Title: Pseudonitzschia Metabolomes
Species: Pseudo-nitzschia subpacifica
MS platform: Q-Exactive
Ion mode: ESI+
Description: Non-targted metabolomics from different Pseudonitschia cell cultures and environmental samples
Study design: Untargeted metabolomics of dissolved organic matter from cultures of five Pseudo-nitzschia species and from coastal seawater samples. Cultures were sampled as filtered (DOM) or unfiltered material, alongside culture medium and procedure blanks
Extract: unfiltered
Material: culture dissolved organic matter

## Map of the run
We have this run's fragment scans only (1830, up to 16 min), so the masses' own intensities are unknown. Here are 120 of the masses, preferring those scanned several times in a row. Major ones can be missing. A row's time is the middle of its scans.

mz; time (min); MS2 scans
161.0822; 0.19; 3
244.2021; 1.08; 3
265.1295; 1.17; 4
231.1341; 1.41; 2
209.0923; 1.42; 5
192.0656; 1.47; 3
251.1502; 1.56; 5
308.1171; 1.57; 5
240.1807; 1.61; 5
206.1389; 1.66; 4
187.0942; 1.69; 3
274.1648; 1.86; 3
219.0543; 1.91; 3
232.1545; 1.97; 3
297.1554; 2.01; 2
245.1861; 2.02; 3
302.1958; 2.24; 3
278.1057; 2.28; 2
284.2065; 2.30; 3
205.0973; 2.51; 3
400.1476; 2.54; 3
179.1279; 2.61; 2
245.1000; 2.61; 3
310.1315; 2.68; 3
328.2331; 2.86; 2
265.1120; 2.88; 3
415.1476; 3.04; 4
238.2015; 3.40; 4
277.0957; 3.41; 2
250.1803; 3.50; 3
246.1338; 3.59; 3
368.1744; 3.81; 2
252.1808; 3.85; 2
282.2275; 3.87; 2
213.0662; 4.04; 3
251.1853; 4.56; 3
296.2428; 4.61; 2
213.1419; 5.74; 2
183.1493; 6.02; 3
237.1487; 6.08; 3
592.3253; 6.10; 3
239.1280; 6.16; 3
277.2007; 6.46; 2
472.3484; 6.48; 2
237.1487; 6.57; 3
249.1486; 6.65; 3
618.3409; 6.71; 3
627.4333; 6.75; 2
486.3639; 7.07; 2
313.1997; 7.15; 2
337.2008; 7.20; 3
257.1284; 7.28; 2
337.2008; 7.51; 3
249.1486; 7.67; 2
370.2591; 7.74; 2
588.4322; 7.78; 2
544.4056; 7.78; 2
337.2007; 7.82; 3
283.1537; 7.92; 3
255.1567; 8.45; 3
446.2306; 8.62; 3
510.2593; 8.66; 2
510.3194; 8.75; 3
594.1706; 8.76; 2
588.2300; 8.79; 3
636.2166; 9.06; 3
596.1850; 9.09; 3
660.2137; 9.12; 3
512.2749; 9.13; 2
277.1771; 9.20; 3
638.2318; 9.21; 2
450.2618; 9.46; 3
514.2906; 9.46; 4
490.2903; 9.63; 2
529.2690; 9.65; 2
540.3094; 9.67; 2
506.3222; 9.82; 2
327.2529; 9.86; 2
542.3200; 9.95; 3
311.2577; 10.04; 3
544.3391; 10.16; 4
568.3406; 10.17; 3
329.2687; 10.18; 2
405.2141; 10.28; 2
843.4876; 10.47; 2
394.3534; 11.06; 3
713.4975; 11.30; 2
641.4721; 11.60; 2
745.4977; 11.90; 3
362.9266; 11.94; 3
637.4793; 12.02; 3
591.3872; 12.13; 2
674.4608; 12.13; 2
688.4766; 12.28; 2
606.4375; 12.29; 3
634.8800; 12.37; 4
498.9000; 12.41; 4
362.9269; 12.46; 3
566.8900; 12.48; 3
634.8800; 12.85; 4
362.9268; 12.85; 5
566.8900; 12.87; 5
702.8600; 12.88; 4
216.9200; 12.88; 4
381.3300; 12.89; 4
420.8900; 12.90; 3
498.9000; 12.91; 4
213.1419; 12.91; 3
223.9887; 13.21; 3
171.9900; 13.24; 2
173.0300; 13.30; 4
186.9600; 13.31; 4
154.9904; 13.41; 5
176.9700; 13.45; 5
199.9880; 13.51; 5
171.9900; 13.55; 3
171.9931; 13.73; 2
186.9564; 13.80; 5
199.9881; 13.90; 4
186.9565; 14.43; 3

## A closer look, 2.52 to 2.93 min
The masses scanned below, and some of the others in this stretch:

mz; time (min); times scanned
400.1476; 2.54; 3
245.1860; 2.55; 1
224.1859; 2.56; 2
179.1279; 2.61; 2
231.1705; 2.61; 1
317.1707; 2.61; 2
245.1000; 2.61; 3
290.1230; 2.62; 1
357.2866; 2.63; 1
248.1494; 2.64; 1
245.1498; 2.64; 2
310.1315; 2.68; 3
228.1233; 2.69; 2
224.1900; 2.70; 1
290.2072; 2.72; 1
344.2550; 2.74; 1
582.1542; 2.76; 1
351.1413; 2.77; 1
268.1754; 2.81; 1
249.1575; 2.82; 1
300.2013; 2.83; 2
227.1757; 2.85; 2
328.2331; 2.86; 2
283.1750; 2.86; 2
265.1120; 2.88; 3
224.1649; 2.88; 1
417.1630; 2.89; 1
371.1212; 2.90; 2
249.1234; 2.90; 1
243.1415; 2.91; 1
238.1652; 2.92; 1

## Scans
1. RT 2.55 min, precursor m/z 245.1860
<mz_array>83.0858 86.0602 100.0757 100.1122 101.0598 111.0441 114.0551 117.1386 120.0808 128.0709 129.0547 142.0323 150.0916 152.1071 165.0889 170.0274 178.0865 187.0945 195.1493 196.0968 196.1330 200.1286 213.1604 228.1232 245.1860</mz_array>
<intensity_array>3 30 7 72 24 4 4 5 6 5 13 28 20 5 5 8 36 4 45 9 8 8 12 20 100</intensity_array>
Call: Likely formula C12H24N2O3 ([M+H]+, ion C12H25N2O3+). (p = 0.89). Likely class: Fatty Acyls.
Peaks:
- 83.0858 = C6H11+
- 86.0602 = C4H8NO+
- 100.0757 = C5H10NO+
- 100.1122 = C6H14N+
- 101.0598 = C5H9O2+
- 111.0441 = C6H7O2+
- 114.0551 = C5H8NO2+
- 117.1386 = C6H17N2+
- 120.0808 = C8H10N+
- 128.0709 = C6H10NO2+
- 129.0547 = C6H9O3+
- 150.0916 = C9H12NO+
- 152.1071 = C9H14NO+
- 195.1493 = C11H19N2O+
- 196.1330 = C11H18NO2+
- 200.1286 = C10H18NO3+
- 213.1604 = C11H21N2O2+
- 245.1860 = precursor
Candidates for C12H24N2O3 [M+H]+, with the chance of each:
- 6-(6-aminohexylamino)-6-oxohexanoic acid, NCCCCCCNC(=O)CCCCC(=O)O (in silico), p=0.13
- COC(=O)CCCC(=O)NCCCCCCN (in silico), p=0.04
- not listed, p=0.83

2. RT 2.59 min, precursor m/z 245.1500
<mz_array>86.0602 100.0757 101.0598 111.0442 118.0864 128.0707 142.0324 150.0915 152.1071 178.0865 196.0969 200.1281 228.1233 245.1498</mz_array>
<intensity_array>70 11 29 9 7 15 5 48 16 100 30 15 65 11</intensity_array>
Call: Ion formula C11H21N2O4+; adduct and structure open. (p = 0.99).
Peaks:
- 86.0602 = C4H8NO+
- 100.0757 = C5H10NO+
- 101.0598 = C5H9O2+
- 111.0442 = C6H7O2+
- 118.0864 = C5H12NO2+
- 128.0707 = C6H10NO2+
- 150.0915 = C9H12NO+
- 152.1071 = C9H14NO+
- 178.0865 = C10H12NO2+
- 196.0969 = C10H14NO3+
- 200.1281 = C10H18NO3+
- 228.1233 = C11H18NO4+
- 245.1498 = precursor

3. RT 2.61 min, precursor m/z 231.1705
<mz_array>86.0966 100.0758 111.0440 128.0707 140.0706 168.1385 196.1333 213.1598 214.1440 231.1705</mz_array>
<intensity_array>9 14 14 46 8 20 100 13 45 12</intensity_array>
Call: Likely formula C11H22N2O3 ([M+H]+, ion C11H23N2O3+). (p = 0.71).
Peaks:
- 86.0966 = C5H12N+
- 100.0758 = C5H10NO+
- 111.0440 = C6H7O2+
- 128.0707 = C6H10NO2+
- 168.1385 = C10H18NO+
- 196.1333 = C11H18NO2+
- 213.1598 = C11H21N2O2+
- 214.1440 = C11H20NO3+
- 231.1705 = precursor
Candidates for C11H22N2O3 [M+H]+, with the chance of each:
- NC(=O)CCCCC(=O)NCCCCCO (in silico), p=0.14
- not listed, p=0.86

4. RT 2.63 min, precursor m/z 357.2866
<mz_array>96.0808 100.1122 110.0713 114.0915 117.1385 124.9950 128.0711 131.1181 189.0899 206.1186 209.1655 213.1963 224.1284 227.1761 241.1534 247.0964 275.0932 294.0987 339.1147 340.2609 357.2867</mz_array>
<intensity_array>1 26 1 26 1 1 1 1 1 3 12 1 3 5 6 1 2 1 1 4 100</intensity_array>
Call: Likely formula C18H36N4O3 ([M+H]+, ion C18H37N4O3+). (p = 0.95).
Peaks:
- 96.0808 = C6H10N+
- 100.1122 = C6H14N+
- 110.0713 = C5H8N3+
- 114.0915 = C6H12NO+
- 117.1385 = C6H17N2+
- 128.0711 = C6H10NO2+
- 131.1181 = C6H15N2O+
- 209.1655 = C12H21N2O+
- 213.1963 = C12H25N2O+
- 227.1761 = C12H23N2O2+
- 340.2609 = C18H34N3O3+
- 357.2867 = precursor

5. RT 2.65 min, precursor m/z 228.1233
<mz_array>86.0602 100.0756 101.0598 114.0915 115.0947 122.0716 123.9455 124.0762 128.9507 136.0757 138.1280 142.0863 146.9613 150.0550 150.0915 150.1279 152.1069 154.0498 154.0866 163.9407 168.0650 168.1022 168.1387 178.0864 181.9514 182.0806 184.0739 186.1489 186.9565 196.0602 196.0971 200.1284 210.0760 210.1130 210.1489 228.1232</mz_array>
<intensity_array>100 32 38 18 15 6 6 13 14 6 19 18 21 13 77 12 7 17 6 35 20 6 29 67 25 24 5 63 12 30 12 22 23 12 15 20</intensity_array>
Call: Ion formula C11H18NO4+; adduct and structure open. (p = 1.00).
Peaks:
- 86.0602 = C4H8NO+
- 100.0756 = C5H10NO+
- 101.0598 = C5H9O2+
- 114.0915 = C6H12NO+
- 124.0762 = C7H10NO+
- 136.0757 = C8H10NO+
- 138.1280 = C9H16N+
- 142.0863 = C7H12NO2+
- 150.0550 = C8H8NO2+
- 150.0915 = C9H12NO+
- 150.1279 = C10H16N+
- 152.1069 = C9H14NO+
- 154.0498 = C7H8NO3+
- 154.0866 = C8H12NO2+
- 168.0650 = C8H10NO3+
- 168.1022 = C9H14NO2+
- 178.0864 = C10H12NO2+
- 182.0806 = C9H12NO3+
- 196.0971 = C10H14NO3+
- 200.1284 = C10H18NO3+
- 210.1130 = C11H16NO3+
- 228.1232 = precursor

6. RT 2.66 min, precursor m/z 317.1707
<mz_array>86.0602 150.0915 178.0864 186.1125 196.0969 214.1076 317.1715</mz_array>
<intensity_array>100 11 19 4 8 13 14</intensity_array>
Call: Tentatively 4-{5-[(3-carboxypropyl)carbamoyl]pentanamido}butanoic acid, O=C(O)CCCNC(=O)CCCCC(=O)NCCCC(=O)O (C14H24N2O6, [M+H]+). (p = 0.57). Likely class: Carboxylic acids and derivatives.
Peaks:
- 86.0602 = C4H8NO+
- 150.0915 = C9H12NO+
- 186.1125 = C9H16NO3+
- 196.0969 = C10H14NO3+
- 214.1076 = C10H16NO4+
- 317.1715 = precursor
Candidates for C14H24N2O6 [M+H]+, with the chance of each:
- 4-{5-[(3-carboxypropyl)carbamoyl]pentanamido}butanoic acid, O=C(O)CCCNC(=O)CCCCC(=O)NCCCC(=O)O, p=0.57
- not listed, p=0.43

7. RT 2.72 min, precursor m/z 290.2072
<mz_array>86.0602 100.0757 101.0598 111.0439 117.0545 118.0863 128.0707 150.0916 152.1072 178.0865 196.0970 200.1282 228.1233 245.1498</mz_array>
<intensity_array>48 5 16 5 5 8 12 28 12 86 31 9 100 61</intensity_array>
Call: Losses from the precursor: C2H7N to 245.1498. Small ions: 128.0707 C6H10NO2+, 118.0863 C5H12NO2+, 117.0545 C5H9O3+, 111.0439 C6H7O2+, 101.0598 C5H9O2+, 100.0757 C5H10NO+, 86.0602 C4H8NO+. Formula candidates: C13H28N3O4+ 0.11. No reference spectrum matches.

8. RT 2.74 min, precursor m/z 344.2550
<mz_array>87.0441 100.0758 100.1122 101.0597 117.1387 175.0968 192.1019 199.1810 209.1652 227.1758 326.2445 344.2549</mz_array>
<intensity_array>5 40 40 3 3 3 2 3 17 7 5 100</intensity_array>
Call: Likely formula C17H33N3O4 ([M+H]+, ion C17H34N3O4+). (p = 0.98).
Peaks:
- 87.0441 = C4H7O2+
- 100.0758 = C5H10NO+
- 100.1122 = C6H14N+
- 101.0597 = C5H9O2+
- 117.1387 = C6H17N2+
- 175.0968 = C8H15O4+
- 199.1810 = C11H23N2O+
- 209.1652 = C12H21N2O+
- 227.1758 = C12H23N2O2+
- 326.2445 = C17H32N3O3+
- 344.2549 = precursor
Candidates for C17H33N3O4 [M+H]+, with the chance of each:
- NCCCCCCNC(=O)CCCCC(=O)NCCCCC(=O)O (in silico), p=0.17
- not listed, p=0.83

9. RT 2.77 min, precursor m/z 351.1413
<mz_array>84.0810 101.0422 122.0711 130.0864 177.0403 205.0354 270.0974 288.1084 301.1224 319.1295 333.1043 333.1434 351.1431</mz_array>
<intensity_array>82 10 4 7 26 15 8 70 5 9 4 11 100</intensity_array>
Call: Likely formula C14H26N2O4S2 ([M+H]+, ion C14H27N2O4S2+). (p = 0.92).
Peaks:
- 84.0810 = C5H10N+
- 101.0422 = C5H9S+
- 130.0864 = C6H12NO2+
- 177.0403 = C7H13OS2+
- 205.0354 = C8H13O2S2+
- 288.1084 = C13H22NO2S2+
- 301.1224 = C13H21N2O4S+
- 351.1431 = precursor

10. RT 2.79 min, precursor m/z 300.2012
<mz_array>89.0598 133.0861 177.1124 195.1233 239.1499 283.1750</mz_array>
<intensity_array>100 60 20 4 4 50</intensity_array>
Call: Hexaethylene glycol, OCCOCCOCCOCCOCCOCCO; C12H26O7, [M+NH4]+. No standard was run. (p = 0.95).
Peaks:
- 89.0598 = C4H9O2+
- 133.0861 = C6H13O3+
- 195.1233 = C8H19O5+
- 239.1499 = C10H23O6+
- 283.1750 = C12H27O7+
Candidates for C12H26O7 [M+NH4]+, with the chance of each:
- Hexaethylene glycol, OCCOCCOCCOCCOCCOCCO, p=0.95
- not listed, p=0.05

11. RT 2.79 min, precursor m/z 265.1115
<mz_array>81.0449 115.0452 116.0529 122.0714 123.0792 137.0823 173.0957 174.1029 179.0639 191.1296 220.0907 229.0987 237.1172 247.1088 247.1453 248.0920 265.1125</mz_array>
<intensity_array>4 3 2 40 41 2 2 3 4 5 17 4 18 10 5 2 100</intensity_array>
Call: Ion formula C12H17N4OS+; adduct and structure open. (p = 0.93).
Peaks:
- 81.0449 = C4H5N2+
- 116.0529 = C5H10NS+
- 122.0714 = C6H8N3+
- 123.0792 = C6H9N3+•
- 137.0823 = C6H9N4+
- 174.1029 = C10H12N3+
- 179.0639 = C9H11N2S+
- 191.1296 = C10H15N4+
- 220.0907 = C11H14N3S+
- 237.1172 = C11H17N4S+
- 265.1125 = precursor

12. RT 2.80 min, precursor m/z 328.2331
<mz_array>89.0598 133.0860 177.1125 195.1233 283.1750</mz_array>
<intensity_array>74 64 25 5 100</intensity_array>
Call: Tentatively CCOCCOCCOCCOCCOCCOCCO (C14H30O7, [M+NH4]+). (p = 0.63). Likely class: Organooxygen compounds.
Peaks:
- 89.0598 = C4H9O2+
- 133.0860 = C6H13O3+
- 177.1125 = C8H17O4+
- 195.1233 = C8H19O5+
- 283.1750 = C12H27O7+
Candidates for C14H30O7 [M+NH4]+, with the chance of each:
- CCOCCOCCOCCOCCOCCOCCO, p=0.63
- not listed, p=0.37

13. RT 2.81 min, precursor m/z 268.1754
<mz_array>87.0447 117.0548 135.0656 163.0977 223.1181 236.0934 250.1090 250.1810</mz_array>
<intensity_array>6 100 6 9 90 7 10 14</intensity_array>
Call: Likely formula C11H22O6 ([M+NH4]+, ion C11H26NO6+). (p = 0.96).
Peaks:
- 87.0447 = C4H7O2+
- 117.0548 = C5H9O3+
- 135.0656 = C5H11O4+
- 163.0977 = C7H15O4+
- 223.1181 = C9H19O6+
Candidates for C11H22O6 [M+NH4]+, with the chance of each:
- methyl 2-[2-[2-(2-ethoxyethoxy)ethoxy]ethoxy]acetate, CCOCCOCCOCCOCC(=O)OC, p=0.11
- not listed, p=0.89

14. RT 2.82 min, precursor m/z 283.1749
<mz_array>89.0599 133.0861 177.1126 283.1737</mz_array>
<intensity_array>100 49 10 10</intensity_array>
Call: Appears at about the same time as scan 10, and together they fit one molecule, C12H26O7, as [M+NH4]+ there and [M+H]+ here. Putatively Hexaethylene glycol (C12H26O7, [M+H]+): OCCOCCOCCOCCOCCOCCO.
Peaks:
- 89.0599 = C4H9O2+
- 133.0861 = C6H13O3+
- 177.1126 = C8H17O4+
- 283.1737 = precursor

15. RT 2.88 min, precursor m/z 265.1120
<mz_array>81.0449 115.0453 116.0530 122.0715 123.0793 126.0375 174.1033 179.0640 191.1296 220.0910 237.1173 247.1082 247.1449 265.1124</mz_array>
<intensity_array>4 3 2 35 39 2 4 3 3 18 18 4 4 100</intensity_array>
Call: Ion formula C12H17N4OS+; adduct and structure open. (p = 0.93).
Peaks:
- 81.0449 = C4H5N2+
- 116.0530 = C5H10NS+
- 122.0715 = C6H8N3+
- 123.0793 = C6H9N3+•
- 126.0375 = C6H8NS+
- 174.1033 = C10H12N3+
- 179.0640 = C9H11N2S+
- 191.1296 = C10H15N4+
- 220.0910 = C11H14N3S+
- 237.1173 = C11H17N4S+
- 265.1124 = precursor

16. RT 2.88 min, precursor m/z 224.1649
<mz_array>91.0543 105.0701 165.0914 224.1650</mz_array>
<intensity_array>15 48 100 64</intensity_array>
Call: Ion formula C13H22NO2+; adduct and structure open. (p = 1.00).
Peaks:
- 91.0543 = C7H7+
- 105.0701 = C8H9+
- 165.0914 = C10H13O2+
- 224.1650 = precursor

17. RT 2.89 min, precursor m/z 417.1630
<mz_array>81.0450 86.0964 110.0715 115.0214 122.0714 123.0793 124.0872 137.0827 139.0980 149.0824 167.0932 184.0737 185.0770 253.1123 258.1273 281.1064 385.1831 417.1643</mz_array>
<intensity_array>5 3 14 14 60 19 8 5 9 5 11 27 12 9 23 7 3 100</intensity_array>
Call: Small ions: 167.0932 C7H11N4O+, 149.0824 C7H9N4+, 139.0980 C6H11N4+, 137.0827 C6H9N4+, 124.0872 C6H10N3+, 122.0714 C6H8N3+, 110.0715 C5H8N3+, 86.0964 C5H12N+, 81.0450 C4H5N2+. Possible markers: 110.0715 (histidine immonium). Formula candidates: C17H29N4O4S2+ 0.09. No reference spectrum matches.

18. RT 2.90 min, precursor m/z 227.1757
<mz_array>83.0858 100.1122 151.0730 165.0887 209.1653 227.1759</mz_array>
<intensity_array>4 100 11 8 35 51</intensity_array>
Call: Ion formula C12H23N2O2+; adduct and structure open. (p = 1.00).
Peaks:
- 83.0858 = C6H11+
- 100.1122 = C6H14N+
- 209.1653 = C12H21N2O+
- 227.1759 = precursor

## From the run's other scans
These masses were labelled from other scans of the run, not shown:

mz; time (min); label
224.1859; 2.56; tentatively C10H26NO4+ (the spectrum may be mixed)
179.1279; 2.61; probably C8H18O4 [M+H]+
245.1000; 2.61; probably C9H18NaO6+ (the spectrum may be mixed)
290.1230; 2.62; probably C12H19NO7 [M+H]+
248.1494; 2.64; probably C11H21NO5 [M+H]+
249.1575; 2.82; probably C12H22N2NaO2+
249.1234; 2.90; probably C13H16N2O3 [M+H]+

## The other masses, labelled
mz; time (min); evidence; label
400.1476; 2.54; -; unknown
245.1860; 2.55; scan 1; probably C12H24N2O3 [M+H]+
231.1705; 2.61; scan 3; probably C11H22N2O3 [M+H]+
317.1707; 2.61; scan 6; tentatively 4-{5-[(3-carboxypropyl)carbamoyl]pentanamido}butanoic acid, C14H24N2O6 [M+H]+
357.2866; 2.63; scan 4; probably C18H36N4O3 [M+H]+
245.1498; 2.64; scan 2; C11H21N2O4+
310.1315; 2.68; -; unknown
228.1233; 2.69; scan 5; C11H18NO4+
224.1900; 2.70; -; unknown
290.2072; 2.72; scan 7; unknown
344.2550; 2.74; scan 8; probably C17H33N3O4 [M+H]+
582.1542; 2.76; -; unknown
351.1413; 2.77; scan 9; probably C14H26N2O4S2 [M+H]+
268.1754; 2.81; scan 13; probably C11H22O6 [M+NH4]+
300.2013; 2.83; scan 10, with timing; probably [M+NH4]+ of the molecule that gives 283.1750 (putatively Hexaethylene glycol), usually a lab contaminant
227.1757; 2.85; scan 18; C12H23N2O2+
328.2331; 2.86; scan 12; tentatively CCOCCOCCOCCOCCOCCOCCO, C14H30O7 [M+NH4]+, usually a lab contaminant
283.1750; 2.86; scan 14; putatively Hexaethylene glycol, C12H26O7 [M+H]+, usually a lab contaminant
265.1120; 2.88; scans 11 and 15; C12H17N4OS+
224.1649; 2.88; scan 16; C13H22NO2+
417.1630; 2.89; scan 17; unknown
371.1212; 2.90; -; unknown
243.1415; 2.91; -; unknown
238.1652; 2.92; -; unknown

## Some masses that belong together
- At 2.86 min, 2 masses probably come from one molecule, putatively Hexaethylene glycol (C12H26O7), usually a lab contaminant: 283.1750 [M+H]+ and 300.2013 [M+NH4]+.